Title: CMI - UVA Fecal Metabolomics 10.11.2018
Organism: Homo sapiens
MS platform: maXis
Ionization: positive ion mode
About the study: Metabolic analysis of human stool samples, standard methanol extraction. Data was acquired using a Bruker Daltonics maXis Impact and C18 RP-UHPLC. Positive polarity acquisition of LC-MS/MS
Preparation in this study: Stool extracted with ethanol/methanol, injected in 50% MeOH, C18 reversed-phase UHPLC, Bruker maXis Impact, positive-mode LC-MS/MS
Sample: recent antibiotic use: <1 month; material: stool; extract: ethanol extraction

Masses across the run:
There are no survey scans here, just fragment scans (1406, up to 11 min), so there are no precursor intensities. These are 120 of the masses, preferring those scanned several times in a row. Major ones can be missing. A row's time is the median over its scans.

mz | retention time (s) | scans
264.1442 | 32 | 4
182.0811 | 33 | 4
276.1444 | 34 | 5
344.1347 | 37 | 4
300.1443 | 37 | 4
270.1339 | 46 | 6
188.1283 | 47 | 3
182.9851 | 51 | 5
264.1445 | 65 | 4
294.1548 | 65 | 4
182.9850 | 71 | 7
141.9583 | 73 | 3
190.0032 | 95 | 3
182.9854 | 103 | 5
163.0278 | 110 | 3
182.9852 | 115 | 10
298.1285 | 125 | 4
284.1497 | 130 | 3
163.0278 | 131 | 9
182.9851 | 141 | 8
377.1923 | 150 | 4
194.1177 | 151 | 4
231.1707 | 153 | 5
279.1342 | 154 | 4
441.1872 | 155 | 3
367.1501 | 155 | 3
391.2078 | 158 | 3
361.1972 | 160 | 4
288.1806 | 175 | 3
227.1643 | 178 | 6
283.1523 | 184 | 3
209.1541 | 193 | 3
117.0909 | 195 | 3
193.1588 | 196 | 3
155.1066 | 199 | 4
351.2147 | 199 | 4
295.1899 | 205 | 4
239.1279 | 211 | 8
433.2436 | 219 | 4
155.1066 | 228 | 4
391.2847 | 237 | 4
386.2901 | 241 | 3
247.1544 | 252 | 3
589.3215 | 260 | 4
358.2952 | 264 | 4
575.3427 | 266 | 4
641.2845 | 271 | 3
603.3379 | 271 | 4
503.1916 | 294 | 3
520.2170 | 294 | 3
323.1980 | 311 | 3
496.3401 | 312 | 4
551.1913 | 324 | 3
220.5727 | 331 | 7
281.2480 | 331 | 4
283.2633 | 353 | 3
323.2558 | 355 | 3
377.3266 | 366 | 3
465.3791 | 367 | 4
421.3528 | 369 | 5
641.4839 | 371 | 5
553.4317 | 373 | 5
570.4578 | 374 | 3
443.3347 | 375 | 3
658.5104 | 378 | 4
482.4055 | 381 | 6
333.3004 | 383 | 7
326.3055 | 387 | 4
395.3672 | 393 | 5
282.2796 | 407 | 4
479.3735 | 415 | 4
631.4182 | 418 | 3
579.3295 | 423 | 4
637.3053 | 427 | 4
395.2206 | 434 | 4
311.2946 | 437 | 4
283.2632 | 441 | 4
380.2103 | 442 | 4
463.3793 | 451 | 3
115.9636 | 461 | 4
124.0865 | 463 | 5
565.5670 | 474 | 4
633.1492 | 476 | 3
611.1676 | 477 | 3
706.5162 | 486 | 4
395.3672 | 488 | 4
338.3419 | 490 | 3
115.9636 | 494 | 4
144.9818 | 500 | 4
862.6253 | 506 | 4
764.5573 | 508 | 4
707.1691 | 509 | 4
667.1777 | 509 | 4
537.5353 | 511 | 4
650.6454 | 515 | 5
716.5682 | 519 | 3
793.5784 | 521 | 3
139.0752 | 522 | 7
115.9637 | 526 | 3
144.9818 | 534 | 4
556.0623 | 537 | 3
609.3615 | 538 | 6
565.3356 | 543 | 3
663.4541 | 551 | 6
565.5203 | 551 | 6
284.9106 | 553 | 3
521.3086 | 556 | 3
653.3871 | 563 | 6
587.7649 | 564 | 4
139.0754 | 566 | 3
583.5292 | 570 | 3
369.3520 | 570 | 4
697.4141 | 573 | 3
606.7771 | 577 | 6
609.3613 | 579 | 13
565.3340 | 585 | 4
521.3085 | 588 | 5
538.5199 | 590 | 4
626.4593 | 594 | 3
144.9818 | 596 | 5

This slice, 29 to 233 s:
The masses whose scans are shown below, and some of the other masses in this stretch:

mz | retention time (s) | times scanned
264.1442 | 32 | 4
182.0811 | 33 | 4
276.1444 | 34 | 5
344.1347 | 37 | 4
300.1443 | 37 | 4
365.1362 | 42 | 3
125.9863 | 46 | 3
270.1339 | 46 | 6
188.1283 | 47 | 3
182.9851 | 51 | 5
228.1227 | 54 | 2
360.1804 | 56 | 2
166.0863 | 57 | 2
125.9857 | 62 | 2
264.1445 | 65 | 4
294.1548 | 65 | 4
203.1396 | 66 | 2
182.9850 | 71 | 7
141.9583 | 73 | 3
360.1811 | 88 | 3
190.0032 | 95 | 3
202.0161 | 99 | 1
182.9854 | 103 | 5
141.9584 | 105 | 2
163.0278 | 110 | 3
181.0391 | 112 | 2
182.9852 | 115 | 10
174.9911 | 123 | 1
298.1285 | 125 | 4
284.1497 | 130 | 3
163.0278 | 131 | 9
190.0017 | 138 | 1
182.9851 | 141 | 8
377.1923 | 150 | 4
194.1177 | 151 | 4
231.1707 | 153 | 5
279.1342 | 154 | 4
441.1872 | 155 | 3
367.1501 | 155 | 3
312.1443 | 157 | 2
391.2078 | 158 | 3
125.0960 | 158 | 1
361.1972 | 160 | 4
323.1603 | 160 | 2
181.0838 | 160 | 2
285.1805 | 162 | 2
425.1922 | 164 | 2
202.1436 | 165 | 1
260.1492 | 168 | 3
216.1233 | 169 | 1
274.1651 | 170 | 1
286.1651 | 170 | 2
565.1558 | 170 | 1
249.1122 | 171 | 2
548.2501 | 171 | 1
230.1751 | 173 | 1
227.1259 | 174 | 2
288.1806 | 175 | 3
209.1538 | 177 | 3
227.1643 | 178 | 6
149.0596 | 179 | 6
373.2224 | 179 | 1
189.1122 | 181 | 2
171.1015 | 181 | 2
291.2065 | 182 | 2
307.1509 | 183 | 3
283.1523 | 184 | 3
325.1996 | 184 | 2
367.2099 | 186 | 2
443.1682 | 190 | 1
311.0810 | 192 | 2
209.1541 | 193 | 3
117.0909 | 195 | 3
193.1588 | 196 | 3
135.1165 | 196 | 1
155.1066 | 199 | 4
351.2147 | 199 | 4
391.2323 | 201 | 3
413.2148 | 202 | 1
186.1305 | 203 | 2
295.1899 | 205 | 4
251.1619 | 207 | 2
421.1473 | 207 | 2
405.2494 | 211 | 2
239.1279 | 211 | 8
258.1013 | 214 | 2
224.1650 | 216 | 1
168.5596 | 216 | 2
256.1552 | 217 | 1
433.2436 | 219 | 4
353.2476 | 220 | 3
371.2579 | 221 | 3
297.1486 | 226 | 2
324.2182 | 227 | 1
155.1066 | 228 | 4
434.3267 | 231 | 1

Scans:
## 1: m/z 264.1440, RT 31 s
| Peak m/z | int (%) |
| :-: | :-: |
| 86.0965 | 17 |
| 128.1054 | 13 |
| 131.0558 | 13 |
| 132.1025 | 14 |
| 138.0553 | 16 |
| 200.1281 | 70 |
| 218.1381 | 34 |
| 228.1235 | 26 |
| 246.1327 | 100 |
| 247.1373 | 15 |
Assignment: C11H22NO6+; most likely C11H21NO6 as [M+H]+. No structure assigned. Estimated probability 0.95. Class: Carboxylic acids and derivatives.
Peak assignments: 86.0965 C5H12N+; 132.1025 C6H14NO2+; 138.0553 C7H8NO2+; 200.1281 C10H18NO3+ (CH2O2 + H2O lost); 218.1381 C10H20NO4+ (CH2O2 lost); 228.1235 C11H18NO4+ (2 H2O lost); 246.1327 C11H20NO5+ (H2O lost)
Possible structures for C11H21NO6 [M+H]+ (probability): CC(C)CC(NCC(=O)C(O)C(O)CO)C(=O)O (0.19); CC(C)CC(NCC1(O)OCC(O)C1O)C(=O)O (in silico) (0.11); CCC(C)C(NCC(=O)C(O)C(O)CO)C(=O)O (0.04); other (0.66)

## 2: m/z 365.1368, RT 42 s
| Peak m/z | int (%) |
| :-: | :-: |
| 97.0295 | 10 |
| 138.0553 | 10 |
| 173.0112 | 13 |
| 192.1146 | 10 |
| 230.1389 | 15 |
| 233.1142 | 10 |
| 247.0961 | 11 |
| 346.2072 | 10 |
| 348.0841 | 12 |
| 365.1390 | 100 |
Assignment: Small ions: 138.0553 C7H8NO2+.

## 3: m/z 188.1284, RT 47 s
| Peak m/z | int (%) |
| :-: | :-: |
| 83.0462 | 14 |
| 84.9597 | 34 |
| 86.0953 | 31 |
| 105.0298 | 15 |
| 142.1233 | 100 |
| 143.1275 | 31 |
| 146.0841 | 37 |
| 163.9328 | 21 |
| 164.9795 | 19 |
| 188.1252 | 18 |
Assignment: C9H18NO3+; most likely C9H17NO3 as [M+H]+. No structure assigned. Some main peaks are unassigned, so the spectrum may be mixed.

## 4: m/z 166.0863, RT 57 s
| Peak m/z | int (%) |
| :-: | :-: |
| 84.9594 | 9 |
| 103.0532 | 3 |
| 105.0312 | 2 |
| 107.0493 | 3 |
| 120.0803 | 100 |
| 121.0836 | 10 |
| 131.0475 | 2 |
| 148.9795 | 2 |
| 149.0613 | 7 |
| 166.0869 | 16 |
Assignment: Phenylalanine, C9H11NO2, [M+H]+, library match (level 2). SMILES NC(Cc1ccccc1)C(=O)O No standard was run, so an isomer is possible.
Peak assignments: 107.0493 C7H7O+ (C2H5NO lost); 120.0803 C8H10N+ (CH2O2 lost); 166.0869 C9H12NO2+ precursor

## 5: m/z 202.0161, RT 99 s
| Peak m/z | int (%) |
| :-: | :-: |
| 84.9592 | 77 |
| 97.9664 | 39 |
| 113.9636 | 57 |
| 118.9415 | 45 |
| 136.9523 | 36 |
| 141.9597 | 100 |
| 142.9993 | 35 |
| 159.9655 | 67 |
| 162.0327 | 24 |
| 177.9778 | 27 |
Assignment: Likely inorganic or metal-containing ion. Estimated probability 0.65.

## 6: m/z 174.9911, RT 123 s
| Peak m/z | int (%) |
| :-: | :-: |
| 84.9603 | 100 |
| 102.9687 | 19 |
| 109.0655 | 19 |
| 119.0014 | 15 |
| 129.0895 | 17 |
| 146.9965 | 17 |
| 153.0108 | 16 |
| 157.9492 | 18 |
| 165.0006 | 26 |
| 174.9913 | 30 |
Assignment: Reads as calcium adduct ion (CaC4H7O5+). A better scan would help confirm this. Estimated probability 0.81.

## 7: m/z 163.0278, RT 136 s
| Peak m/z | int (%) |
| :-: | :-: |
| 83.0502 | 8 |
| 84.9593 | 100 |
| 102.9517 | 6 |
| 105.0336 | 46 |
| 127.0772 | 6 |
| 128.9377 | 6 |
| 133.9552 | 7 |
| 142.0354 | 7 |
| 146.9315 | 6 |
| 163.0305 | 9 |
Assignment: Likely inorganic or metal-containing ion. Estimated probability 0.80.

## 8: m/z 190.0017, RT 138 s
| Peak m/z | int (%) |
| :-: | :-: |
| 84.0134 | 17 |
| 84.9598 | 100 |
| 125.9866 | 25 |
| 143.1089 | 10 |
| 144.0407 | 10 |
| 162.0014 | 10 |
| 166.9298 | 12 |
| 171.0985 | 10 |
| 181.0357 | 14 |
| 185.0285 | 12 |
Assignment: Likely inorganic or metal-containing ion. A better scan would help confirm this. Estimated probability 0.77.

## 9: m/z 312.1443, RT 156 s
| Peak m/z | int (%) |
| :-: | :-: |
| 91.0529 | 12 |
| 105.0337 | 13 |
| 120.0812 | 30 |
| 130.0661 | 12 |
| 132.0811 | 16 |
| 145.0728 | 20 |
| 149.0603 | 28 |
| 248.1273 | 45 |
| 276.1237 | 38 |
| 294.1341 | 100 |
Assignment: C15H22NO6+; most likely C15H21NO6 as [M+H]+. No structure assigned. Estimated probability 0.97.
Peak assignments: 105.0337 C7H5O+; 120.0812 C8H10N+; 132.0811 C9H10N+; 149.0603 C9H9O2+; 248.1273 C14H18NO3+ (CH2O2 + H2O lost); 276.1237 C15H18NO4+ (2 H2O lost); 294.1341 C15H20NO5+ (H2O lost)
Possible structures for C15H21NO6 [M+H]+ (probability): CC1OC(O)(CNC(Cc2ccccc2)C(=O)O)C(O)C1O (in silico) (0.13); other (0.87)

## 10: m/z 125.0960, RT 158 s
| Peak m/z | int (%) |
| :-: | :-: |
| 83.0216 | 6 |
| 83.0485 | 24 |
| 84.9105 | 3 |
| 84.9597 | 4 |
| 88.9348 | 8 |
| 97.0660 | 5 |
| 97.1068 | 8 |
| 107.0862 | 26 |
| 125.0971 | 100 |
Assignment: C8H13O+; most likely C8H12O as [M+H]+. No structure assigned. Estimated probability 0.98.
Peak assignments: 83.0485 C5H7O+ (C3H6 lost); 107.0862 C8H11+ (H2O lost); 125.0971 C8H13O+ precursor
Possible structures for C8H12O [M+H]+ (probability): 2,4-Octadienal, CCCC=CC=CC=O (0.28); 2,3-Dimethyl-2-cyclohexen-1-one, CC1=C(C)C(=O)CCC1 (0.05); other (0.67)

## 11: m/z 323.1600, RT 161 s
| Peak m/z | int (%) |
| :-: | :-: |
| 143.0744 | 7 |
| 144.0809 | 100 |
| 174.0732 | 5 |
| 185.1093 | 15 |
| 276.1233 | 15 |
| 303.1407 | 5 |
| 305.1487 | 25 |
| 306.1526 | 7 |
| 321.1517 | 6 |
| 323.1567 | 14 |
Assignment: C16H23N2O5+; most likely C16H22N2O5 as [M+H]+. No structure assigned. Estimated probability 0.93.
Peak assignments: 144.0809 C10H10N+; 276.1233 C15H18NO4+ (CH5NO lost); 305.1487 C16H21N2O4+ (H2O lost)
Possible structures for C16H22N2O5 [M+H]+ (probability): OCC1OC(O)C(NCCc2c[nH]c3ccccc23)C(O)C1O (in silico) (0.12); NCCc1cn(C2OC(CO)C(O)C(O)C2O)c2ccccc12 (0.06); OCC1OC(NCCc2c[nH]c3ccccc23)C(O)C(O)C1O (in silico) (0.04); other (0.78)

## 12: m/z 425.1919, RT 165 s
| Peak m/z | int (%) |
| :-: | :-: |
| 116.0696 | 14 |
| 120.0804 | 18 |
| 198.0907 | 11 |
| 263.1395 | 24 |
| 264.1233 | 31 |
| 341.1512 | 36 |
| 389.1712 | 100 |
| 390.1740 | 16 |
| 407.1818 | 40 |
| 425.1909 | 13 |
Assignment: C20H29N2O8+; most likely C20H28N2O8 as [M+H]+. No structure assigned. Estimated probability 0.97. Class: Carboxylic acids and derivatives.
Peak assignments: 116.0696 C5H10NO2+; 120.0804 C8H10N+; 198.0907 C13H12NO+; 263.1395 C14H19N2O3+; 264.1233 C14H18NO4+; 389.1712 C20H25N2O6+ (2 H2O lost); 407.1818 C20H27N2O7+ (H2O lost); 425.1909 C20H29N2O8+ precursor
Possible structures for C20H28N2O8 [M+H]+ (probability): O=C(CNC(Cc1ccccc1)C(=O)N1CCCC1C(=O)O)C(O)C(O)C(O)CO (in silico) (0.19); O=C(O)C1CCCN1C(=O)C(Cc1ccccc1)NCC1(O)OC(CO)C(O)C1O (in silico) (0.04); other (0.77)

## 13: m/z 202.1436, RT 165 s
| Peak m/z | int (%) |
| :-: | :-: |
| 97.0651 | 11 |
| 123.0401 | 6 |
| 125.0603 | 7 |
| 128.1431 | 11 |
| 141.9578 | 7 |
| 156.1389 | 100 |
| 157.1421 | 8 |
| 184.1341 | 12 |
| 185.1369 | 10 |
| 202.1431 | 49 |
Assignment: C10H20NO3+; most likely C10H19NO3 as [M+H]+. No structure assigned. Estimated probability 0.80. Class: Carboxylic acids and derivatives.
Peak assignments: 97.0651 C6H9O+; 125.0603 C7H9O2+; 128.1431 C8H18N+ (C2H2O3 lost); 156.1389 C9H18NO+ (CH2O2 lost); 184.1341 C10H18NO2+ (H2O lost); 202.1431 C10H20NO3+ precursor

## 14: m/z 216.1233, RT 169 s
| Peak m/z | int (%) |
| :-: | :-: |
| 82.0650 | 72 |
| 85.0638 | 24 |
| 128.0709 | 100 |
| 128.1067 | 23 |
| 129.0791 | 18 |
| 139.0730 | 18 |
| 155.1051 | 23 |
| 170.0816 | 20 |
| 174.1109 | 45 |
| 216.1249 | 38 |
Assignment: C10H18NO4+; most likely C10H17NO4 as [M+H]+. No structure assigned. Estimated probability 0.81.
Peak assignments: 82.0650 C5H8N+; 85.0638 C5H9O+; 128.0709 C6H10NO2+ (C4H8O2 lost); 128.1067 C7H14NO+ (C3H4O3 lost); 170.0816 C8H12NO3+ (C2H6O lost); 216.1249 C10H18NO4+ precursor

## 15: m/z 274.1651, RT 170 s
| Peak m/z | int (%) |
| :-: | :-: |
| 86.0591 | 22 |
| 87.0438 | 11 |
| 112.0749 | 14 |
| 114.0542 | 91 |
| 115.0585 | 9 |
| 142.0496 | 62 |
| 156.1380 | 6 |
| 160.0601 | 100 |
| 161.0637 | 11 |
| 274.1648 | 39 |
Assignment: C13H24NO5+; most likely C13H23NO5 as [M+H]+. No structure assigned. Estimated probability 0.97.
Peak assignments: 86.0591 C4H8NO+; 87.0438 C4H7O2+; 112.0749 C6H10NO+; 114.0542 C5H8NO2+; 142.0496 C6H8NO3+; 156.1380 C9H18NO+; 160.0601 C6H10NO4+; 274.1648 C13H24NO5+ precursor
Possible structures for C13H23NO5 [M+H]+ (probability): CCCCCC(=O)CC(NCCCC(=O)O)C(=O)O (in silico) (0.21); other (0.79)

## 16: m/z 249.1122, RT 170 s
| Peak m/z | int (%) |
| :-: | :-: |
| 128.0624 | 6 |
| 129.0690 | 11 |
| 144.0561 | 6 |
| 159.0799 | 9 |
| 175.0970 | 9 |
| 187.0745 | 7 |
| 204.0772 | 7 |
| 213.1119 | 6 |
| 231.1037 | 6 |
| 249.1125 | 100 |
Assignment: Ion formula C14H17O4+; adduct and structure open. Estimated probability 1.00.
Peak assignments: 128.0624 C10H8+•; 129.0690 C10H9+; 144.0561 C10H8O+•; 159.0799 C11H11O+ (C3H6O3 lost); 187.0745 C12H11O2+ (C2H6O2 lost); 204.0772 C12H12O3+•; 249.1125 C14H17O4+ precursor

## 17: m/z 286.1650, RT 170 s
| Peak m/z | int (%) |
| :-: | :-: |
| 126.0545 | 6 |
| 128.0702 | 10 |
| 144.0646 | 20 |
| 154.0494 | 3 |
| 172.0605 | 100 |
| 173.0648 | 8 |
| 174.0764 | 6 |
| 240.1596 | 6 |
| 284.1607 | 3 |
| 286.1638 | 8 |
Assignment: C14H24NO5+; most likely C14H23NO5 as [M+H]+. No structure assigned. Estimated probability 0.94. Class: Carboxylic acids and derivatives.
Peak assignments: 126.0545 C6H8NO2+; 128.0702 C6H10NO2+; 144.0646 C6H10NO3+; 172.0605 C7H10NO4+; 174.0764 C7H12NO4+; 240.1596 C13H22NO3+ (CH2O2 lost); 286.1638 C14H24NO5+ precursor

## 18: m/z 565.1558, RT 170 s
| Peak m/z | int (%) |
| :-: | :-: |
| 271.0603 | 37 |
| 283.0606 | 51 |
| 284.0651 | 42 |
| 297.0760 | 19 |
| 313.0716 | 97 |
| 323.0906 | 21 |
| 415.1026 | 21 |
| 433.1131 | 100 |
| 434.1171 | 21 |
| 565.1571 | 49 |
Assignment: C26H29O14+; most likely C26H28O14 as [M+H]+. No structure assigned. Estimated probability 0.97. Class: Flavonoids.
Peak assignments: 271.0603 C15H11O5+; 283.0606 C16H11O5+; 297.0760 C17H13O5+; 313.0716 C17H13O6+; 323.0906 C19H15O5+; 415.1026 C21H19O9+; 433.1131 C21H21O10+; 565.1571 C26H29O14+ precursor
Possible structures for C26H28O14 [M+H]+ (probability): Isovitexin 2''-O-arabinoside, O=c1cc(-c2ccc(O)cc2)oc2cc(O)c(C3OC(CO)C(O)C(O)C3OC3OCC(O)C(O)C3O)c(O)c12 (0.10); O=c1cc(-c2ccc(O)cc2)oc2c(C3OC(CO)C(O)C(O)C3OC3OCC(O)C(O)C3O)c(O)cc(O)c12 (0.06); O=c1cc(-c2ccc(O)cc2)oc2c(C3OC(CO)C(O)C(O)C3OC3OC(CO)C(O)C3O)c(O)cc(O)c12 (0.04); other (0.80)

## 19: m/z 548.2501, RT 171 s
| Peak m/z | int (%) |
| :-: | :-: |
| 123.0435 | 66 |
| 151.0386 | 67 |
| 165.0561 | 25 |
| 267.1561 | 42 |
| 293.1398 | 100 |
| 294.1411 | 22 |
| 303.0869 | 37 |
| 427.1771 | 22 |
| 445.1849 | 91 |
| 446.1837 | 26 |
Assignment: Ion formula C28H38NO10+; adduct and structure open. Estimated probability 0.92.
Peak assignments: 123.0435 C7H7O2+; 151.0386 C8H7O3+; 303.0869 C16H15O6+; 427.1771 C27H25NO4+•; 445.1849 C24H29O8+

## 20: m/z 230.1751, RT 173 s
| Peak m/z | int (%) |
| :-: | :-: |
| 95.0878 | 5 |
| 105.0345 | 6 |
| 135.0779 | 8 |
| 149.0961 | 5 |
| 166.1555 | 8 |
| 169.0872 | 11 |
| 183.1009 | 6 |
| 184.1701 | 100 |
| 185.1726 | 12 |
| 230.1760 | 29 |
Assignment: C12H24NO3+; most likely C12H23NO3 as [M+H]+. No structure assigned. Estimated probability 0.94. Class: Carboxylic acids and derivatives.
Peak assignments: 149.0961 C10H13O+; 184.1701 C11H22NO+ (CH2O2 lost); 230.1760 C12H24NO3+ precursor

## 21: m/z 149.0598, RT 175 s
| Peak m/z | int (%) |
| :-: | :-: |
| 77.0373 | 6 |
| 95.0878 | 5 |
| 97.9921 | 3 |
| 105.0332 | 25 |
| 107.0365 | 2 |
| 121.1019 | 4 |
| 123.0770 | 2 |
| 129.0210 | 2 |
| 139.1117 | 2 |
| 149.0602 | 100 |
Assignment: C9H9O2+; most likely C9H8O2 as [M+H]+. No structure assigned. Estimated probability 0.91.
Peak assignments: 105.0332 C7H5O+ (C2H4O lost); 149.0602 C9H9O2+ precursor
Possible structures for C9H8O2 [M+H]+ (probability): Cinnamic acid, O=C(O)C=Cc1ccccc1 (0.07); Vinyl benzoate, C=COC(=O)c1ccccc1 (0.07); other (0.86)

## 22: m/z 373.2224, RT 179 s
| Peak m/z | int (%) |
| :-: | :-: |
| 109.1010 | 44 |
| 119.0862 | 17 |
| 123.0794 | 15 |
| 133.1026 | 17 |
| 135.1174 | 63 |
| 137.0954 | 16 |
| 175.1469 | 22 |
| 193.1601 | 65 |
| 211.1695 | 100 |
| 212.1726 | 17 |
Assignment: C19H32O7, [M+H]+, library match (level 2). SMILES CC1=C(CCC(C)OC2OC(CO)C(O)C(O)C2O)C(C)(C)CC(=O)C1 Regioisomers cannot be ruled out by MS2.
Peak assignments: 109.1010 C8H13+; 119.0862 C9H11+; 135.1174 C10H15+; 137.0954 C9H13O+; 211.1695 C13H23O2+

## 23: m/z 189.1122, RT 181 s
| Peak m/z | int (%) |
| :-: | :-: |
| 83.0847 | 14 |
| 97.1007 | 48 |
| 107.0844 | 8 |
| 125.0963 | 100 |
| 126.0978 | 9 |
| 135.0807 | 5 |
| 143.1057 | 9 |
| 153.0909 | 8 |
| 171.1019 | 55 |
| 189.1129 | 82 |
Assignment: C9H16O4, seen as [M+H]+. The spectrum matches Azelaic acid, O=C(O)CCCCCCCC(=O)O (MSI level 2). Belongs to Lipids and lipid-like molecules / Fatty Acyls.
Peak assignments: 83.0847 C6H11+; 97.1007 C7H13+ (C2H4O4 lost); 125.0963 C8H13O+ (CH2O2 + H2O lost); 135.0807 C9H11O+ (3 H2O lost); 143.1057 C8H15O2+ (CH2O2 lost); 153.0909 C9H13O2+ (2 H2O lost); 171.1019 C9H15O3+ (H2O lost); 189.1129 C9H17O4+ precursor

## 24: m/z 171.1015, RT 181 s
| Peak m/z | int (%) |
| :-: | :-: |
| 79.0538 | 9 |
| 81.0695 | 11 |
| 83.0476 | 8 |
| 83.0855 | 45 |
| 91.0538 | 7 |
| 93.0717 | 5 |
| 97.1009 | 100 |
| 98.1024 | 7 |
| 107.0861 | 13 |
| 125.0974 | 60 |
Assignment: Comes out with scan 23, and together they fit one molecule, C9H16O4, as [M+H]+ there and [M+H-H2O]+ here. That would make the ion C9H15O3+.
Peak assignments: 79.0538 C6H7+ (C3H8O3 lost); 81.0695 C6H9+ (C3H6O3 lost); 83.0855 C6H11+ (C3H4O3 lost); 91.0538 C7H7+; 97.1009 C7H13+ (C2H2O3 lost); 107.0861 C8H11+ (CH2O2 + H2O lost)
Possible structures for C9H14O3 [M+H]+ (probability): 3-butyl-3-methyloxolane-2,5-dione, CCCCC1(C)CC(=O)OC1=O (0.06); 4-butyloxane-2,6-dione, CCCCC1CC(=O)OC(=O)C1 (0.04); other (0.90)

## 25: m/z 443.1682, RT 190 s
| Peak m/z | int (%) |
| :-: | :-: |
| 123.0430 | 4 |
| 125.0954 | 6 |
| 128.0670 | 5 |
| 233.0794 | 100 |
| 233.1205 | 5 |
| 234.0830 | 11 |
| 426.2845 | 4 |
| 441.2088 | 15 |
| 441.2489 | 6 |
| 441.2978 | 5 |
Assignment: Best ion formula, uncertain: C22H28NaO8+.

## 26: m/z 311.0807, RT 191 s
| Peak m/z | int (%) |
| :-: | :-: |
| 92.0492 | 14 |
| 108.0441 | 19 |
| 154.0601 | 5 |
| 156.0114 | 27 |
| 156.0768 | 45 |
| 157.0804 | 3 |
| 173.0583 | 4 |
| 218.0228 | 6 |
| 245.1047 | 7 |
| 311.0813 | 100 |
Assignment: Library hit: Sulfadimethoxine; C12H14N4O4S; [M+H]+; COc1cc(NS(=O)(=O)c2ccc(N)cc2)nc(OC)n1. The spectrum does not separate it from Sulfadoxine (COc1ncnc(NS(=O)(=O)c2ccc(N)cc2)c1OC). Compound class: Benzenoids / Benzene and substituted derivatives.
Peak assignments: 92.0492 C6H6N+; 108.0441 C6H6NO+; 154.0601 C6H8N3O2+; 156.0114 C6H6NO2S+; 156.0768 C6H10N3O2+; 218.0228 C6H8N3O4S+ (C6H7N lost); 311.0813 C12H15N4O4S+ precursor

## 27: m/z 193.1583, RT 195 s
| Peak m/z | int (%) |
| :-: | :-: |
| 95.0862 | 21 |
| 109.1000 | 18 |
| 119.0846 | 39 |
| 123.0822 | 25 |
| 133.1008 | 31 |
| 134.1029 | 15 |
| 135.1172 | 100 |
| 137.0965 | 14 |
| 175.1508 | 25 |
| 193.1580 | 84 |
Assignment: Ion formula C13H21O+; adduct and structure open. Estimated probability 0.91.
Peak assignments: 95.0862 C7H11+ (C6H10O lost); 119.0846 C9H11+ (C4H10O lost); 133.1008 C10H13+ (C3H8O lost); 135.1172 C10H15+ (C3H6O lost); 137.0965 C9H13O+ (C4H8 lost); 193.1580 C13H21O+ precursor

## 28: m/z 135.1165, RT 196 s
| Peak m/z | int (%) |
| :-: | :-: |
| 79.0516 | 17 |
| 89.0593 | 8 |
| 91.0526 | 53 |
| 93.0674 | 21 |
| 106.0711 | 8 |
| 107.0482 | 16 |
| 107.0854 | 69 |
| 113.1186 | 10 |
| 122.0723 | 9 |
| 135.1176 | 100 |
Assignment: Best ion formula, uncertain: C10H15+.

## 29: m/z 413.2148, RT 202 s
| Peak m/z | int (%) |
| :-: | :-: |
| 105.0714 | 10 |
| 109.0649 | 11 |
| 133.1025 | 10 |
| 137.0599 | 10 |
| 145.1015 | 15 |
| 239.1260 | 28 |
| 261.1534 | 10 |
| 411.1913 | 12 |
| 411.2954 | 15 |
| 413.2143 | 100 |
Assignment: Best ion formula, uncertain: C19H34NaO8+. Another ion of the same compound would help confirm this.

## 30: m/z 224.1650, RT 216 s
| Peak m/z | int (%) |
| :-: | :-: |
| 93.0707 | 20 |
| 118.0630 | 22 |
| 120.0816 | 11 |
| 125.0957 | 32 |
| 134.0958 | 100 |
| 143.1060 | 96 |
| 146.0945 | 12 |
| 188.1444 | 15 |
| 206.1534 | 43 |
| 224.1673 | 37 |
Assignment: C13H22NO2+; most likely C13H21NO2 as [M+H]+. No structure assigned. Estimated probability 0.93.
Peak assignments: 93.0707 C7H9+; 120.0816 C8H10N+; 125.0957 C8H13O+ (C5H9NO lost); 134.0958 C9H12N+ (C4H10O2 lost); 143.1060 C8H15O2+ (C5H7N lost); 206.1534 C13H20NO+ (H2O lost)

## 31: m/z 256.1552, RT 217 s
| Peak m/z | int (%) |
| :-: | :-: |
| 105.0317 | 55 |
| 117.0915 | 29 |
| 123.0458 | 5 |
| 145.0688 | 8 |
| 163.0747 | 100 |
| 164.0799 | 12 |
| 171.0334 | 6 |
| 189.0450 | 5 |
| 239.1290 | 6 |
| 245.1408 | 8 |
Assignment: C13H22NO4+; most likely C13H18O4 as [M+NH4]+. No structure assigned. Estimated probability 0.90. Class: Benzene and substituted derivatives. A better scan would help confirm this.
Peak assignments: 117.0915 C6H13O2+; 163.0747 C10H11O2+

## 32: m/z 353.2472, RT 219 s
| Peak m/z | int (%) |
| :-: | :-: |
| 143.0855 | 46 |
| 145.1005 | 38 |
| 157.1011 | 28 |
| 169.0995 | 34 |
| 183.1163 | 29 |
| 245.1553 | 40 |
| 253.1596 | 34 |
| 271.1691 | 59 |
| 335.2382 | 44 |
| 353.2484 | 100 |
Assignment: Ion formula C24H33O2+; adduct and structure open. Estimated probability 1.00. Class: Steroids and steroid derivatives.
Peak assignments: 143.0855 C11H11+; 145.1005 C11H13+; 157.1011 C12H13+; 183.1163 C14H15+; 253.1596 C18H21O+; 271.1691 C18H23O2+ (C6H10 lost); 353.2484 C24H33O2+ precursor

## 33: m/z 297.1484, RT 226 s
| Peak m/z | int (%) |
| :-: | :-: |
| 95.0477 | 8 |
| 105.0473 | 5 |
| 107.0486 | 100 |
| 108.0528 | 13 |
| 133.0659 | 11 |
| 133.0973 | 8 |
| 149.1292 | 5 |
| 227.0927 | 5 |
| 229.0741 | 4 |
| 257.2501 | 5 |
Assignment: C19H21O3+; most likely C19H20O3 as [M+H]+. No structure assigned. Estimated probability 0.81.
Peak assignments: 107.0486 C7H7O+

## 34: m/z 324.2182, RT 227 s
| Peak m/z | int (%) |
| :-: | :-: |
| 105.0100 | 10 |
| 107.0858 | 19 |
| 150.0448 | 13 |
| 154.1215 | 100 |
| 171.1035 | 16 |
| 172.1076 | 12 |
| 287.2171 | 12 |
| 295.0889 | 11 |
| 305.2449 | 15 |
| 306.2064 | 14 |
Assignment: Best ion formula, uncertain: C18H30NO4+. A better scan would help confirm this.

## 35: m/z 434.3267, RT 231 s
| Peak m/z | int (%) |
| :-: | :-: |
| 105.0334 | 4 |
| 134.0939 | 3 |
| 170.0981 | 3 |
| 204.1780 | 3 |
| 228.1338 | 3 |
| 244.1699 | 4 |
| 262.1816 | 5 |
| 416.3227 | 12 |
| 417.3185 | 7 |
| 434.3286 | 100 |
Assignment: Best ion formula, uncertain: C26H44NO4+.

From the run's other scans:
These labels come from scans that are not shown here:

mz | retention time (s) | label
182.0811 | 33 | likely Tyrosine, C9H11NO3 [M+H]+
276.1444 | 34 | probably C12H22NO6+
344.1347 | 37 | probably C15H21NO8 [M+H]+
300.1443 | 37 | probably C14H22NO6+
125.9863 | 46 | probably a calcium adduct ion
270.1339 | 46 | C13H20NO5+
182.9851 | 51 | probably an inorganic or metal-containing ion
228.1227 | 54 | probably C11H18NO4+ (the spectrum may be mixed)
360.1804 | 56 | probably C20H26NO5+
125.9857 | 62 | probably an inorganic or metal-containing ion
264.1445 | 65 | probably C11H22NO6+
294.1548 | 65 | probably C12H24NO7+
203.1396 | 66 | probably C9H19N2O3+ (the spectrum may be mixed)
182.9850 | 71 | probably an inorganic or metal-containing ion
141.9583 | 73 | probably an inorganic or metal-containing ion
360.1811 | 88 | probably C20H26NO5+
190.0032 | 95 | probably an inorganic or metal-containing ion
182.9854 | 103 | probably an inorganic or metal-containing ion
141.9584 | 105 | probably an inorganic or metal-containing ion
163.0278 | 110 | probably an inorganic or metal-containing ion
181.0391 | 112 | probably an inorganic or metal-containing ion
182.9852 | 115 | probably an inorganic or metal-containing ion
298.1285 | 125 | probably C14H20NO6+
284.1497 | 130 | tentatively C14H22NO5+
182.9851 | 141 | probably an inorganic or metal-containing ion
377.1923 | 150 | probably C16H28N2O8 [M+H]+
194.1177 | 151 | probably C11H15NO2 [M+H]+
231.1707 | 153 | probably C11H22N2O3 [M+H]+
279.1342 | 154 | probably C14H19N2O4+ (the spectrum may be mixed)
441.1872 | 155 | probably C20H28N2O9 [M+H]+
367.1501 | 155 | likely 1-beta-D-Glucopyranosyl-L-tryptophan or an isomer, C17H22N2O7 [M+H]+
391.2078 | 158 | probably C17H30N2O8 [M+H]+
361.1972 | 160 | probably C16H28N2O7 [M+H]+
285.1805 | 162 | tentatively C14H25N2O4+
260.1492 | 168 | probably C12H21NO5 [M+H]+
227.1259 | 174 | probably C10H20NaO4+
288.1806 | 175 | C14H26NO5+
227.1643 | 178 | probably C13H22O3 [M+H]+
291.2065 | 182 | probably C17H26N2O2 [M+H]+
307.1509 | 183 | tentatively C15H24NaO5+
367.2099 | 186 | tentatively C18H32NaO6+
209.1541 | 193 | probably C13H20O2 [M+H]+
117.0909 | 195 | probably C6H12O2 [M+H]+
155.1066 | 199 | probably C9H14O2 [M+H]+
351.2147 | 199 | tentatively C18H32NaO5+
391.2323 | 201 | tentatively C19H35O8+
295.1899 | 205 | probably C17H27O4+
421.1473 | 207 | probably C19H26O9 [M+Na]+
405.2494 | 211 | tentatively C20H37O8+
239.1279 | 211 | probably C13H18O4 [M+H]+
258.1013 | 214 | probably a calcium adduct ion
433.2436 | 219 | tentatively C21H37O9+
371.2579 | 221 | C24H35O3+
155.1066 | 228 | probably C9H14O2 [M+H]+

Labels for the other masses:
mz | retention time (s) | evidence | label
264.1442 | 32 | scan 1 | probably C11H21NO6 [M+H]+
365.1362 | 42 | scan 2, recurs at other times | unassigned (perhaps background, or a peak's tail)
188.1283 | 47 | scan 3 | probably C9H17NO3 [M+H]+ (the spectrum may be mixed)
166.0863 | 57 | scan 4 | putatively Phenylalanine, C9H11NO2 [M+H]+
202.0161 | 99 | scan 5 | probably an inorganic or metal-containing ion
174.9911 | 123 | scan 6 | probably a calcium adduct ion
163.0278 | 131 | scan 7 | probably an inorganic or metal-containing ion
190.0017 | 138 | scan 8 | probably an inorganic or metal-containing ion
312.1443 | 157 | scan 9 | probably C15H21NO6 [M+H]+
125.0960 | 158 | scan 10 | probably C8H12O [M+H]+
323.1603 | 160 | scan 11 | probably C16H22N2O5 [M+H]+
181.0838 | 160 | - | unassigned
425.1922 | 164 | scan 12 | probably C20H28N2O8 [M+H]+
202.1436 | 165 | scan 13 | probably C10H19NO3 [M+H]+
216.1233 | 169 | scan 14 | probably C10H17NO4 [M+H]+
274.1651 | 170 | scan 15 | probably C13H23NO5 [M+H]+
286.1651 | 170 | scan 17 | probably C14H23NO5 [M+H]+
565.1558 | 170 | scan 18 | probably C26H28O14 [M+H]+
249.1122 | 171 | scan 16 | C14H17O4+
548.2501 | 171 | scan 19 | C28H38NO10+
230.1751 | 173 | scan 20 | probably C12H23NO3 [M+H]+
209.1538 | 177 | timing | probably [M+H-H2O]+ of the molecule that gives 227.1643 (C13H22O3)
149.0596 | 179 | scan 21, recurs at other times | probably C9H8O2 [M+H]+ (perhaps background, or a peak's tail)
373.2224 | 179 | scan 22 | putatively CC1=C(CCC(C)OC2OC(CO)C(O)C(O)C2O)C(C)(C)CC(=O)C1 or an isomer, C19H32O7 [M+H]+
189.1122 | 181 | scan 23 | putatively Azelaic acid, C9H16O4 [M+H]+
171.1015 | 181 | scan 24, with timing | probably [M+H-H2O]+ of the molecule that gives 189.1122 (putatively Azelaic acid)
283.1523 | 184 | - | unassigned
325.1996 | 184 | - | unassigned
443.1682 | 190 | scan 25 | tentatively C22H28NaO8+
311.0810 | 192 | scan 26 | putatively Sulfadimethoxine or an isomer, C12H14N4O4S [M+H]+, often an added standard
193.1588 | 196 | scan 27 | C13H21O+
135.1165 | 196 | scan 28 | tentatively C10H15+
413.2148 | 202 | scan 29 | tentatively C19H34NaO8+
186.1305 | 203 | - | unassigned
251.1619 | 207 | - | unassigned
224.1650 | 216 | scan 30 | probably C13H21NO2 [M+H]+
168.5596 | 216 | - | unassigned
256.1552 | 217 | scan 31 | probably C13H18O4 [M+NH4]+
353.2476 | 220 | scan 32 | C24H33O2+
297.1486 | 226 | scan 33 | probably C19H20O3 [M+H]+
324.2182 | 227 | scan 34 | tentatively C18H30NO4+
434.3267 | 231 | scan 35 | tentatively C26H44NO4+

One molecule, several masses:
- At 178 s, 2 masses probably come from one molecule, C13H22O3: 227.1643 [M+H]+ and 209.1538 [M+H-H2O]+.
- At 181 s, 2 masses probably come from one molecule, putatively Azelaic acid (C9H16O4): 189.1122 [M+H]+ and 171.1015 [M+H-H2O]+.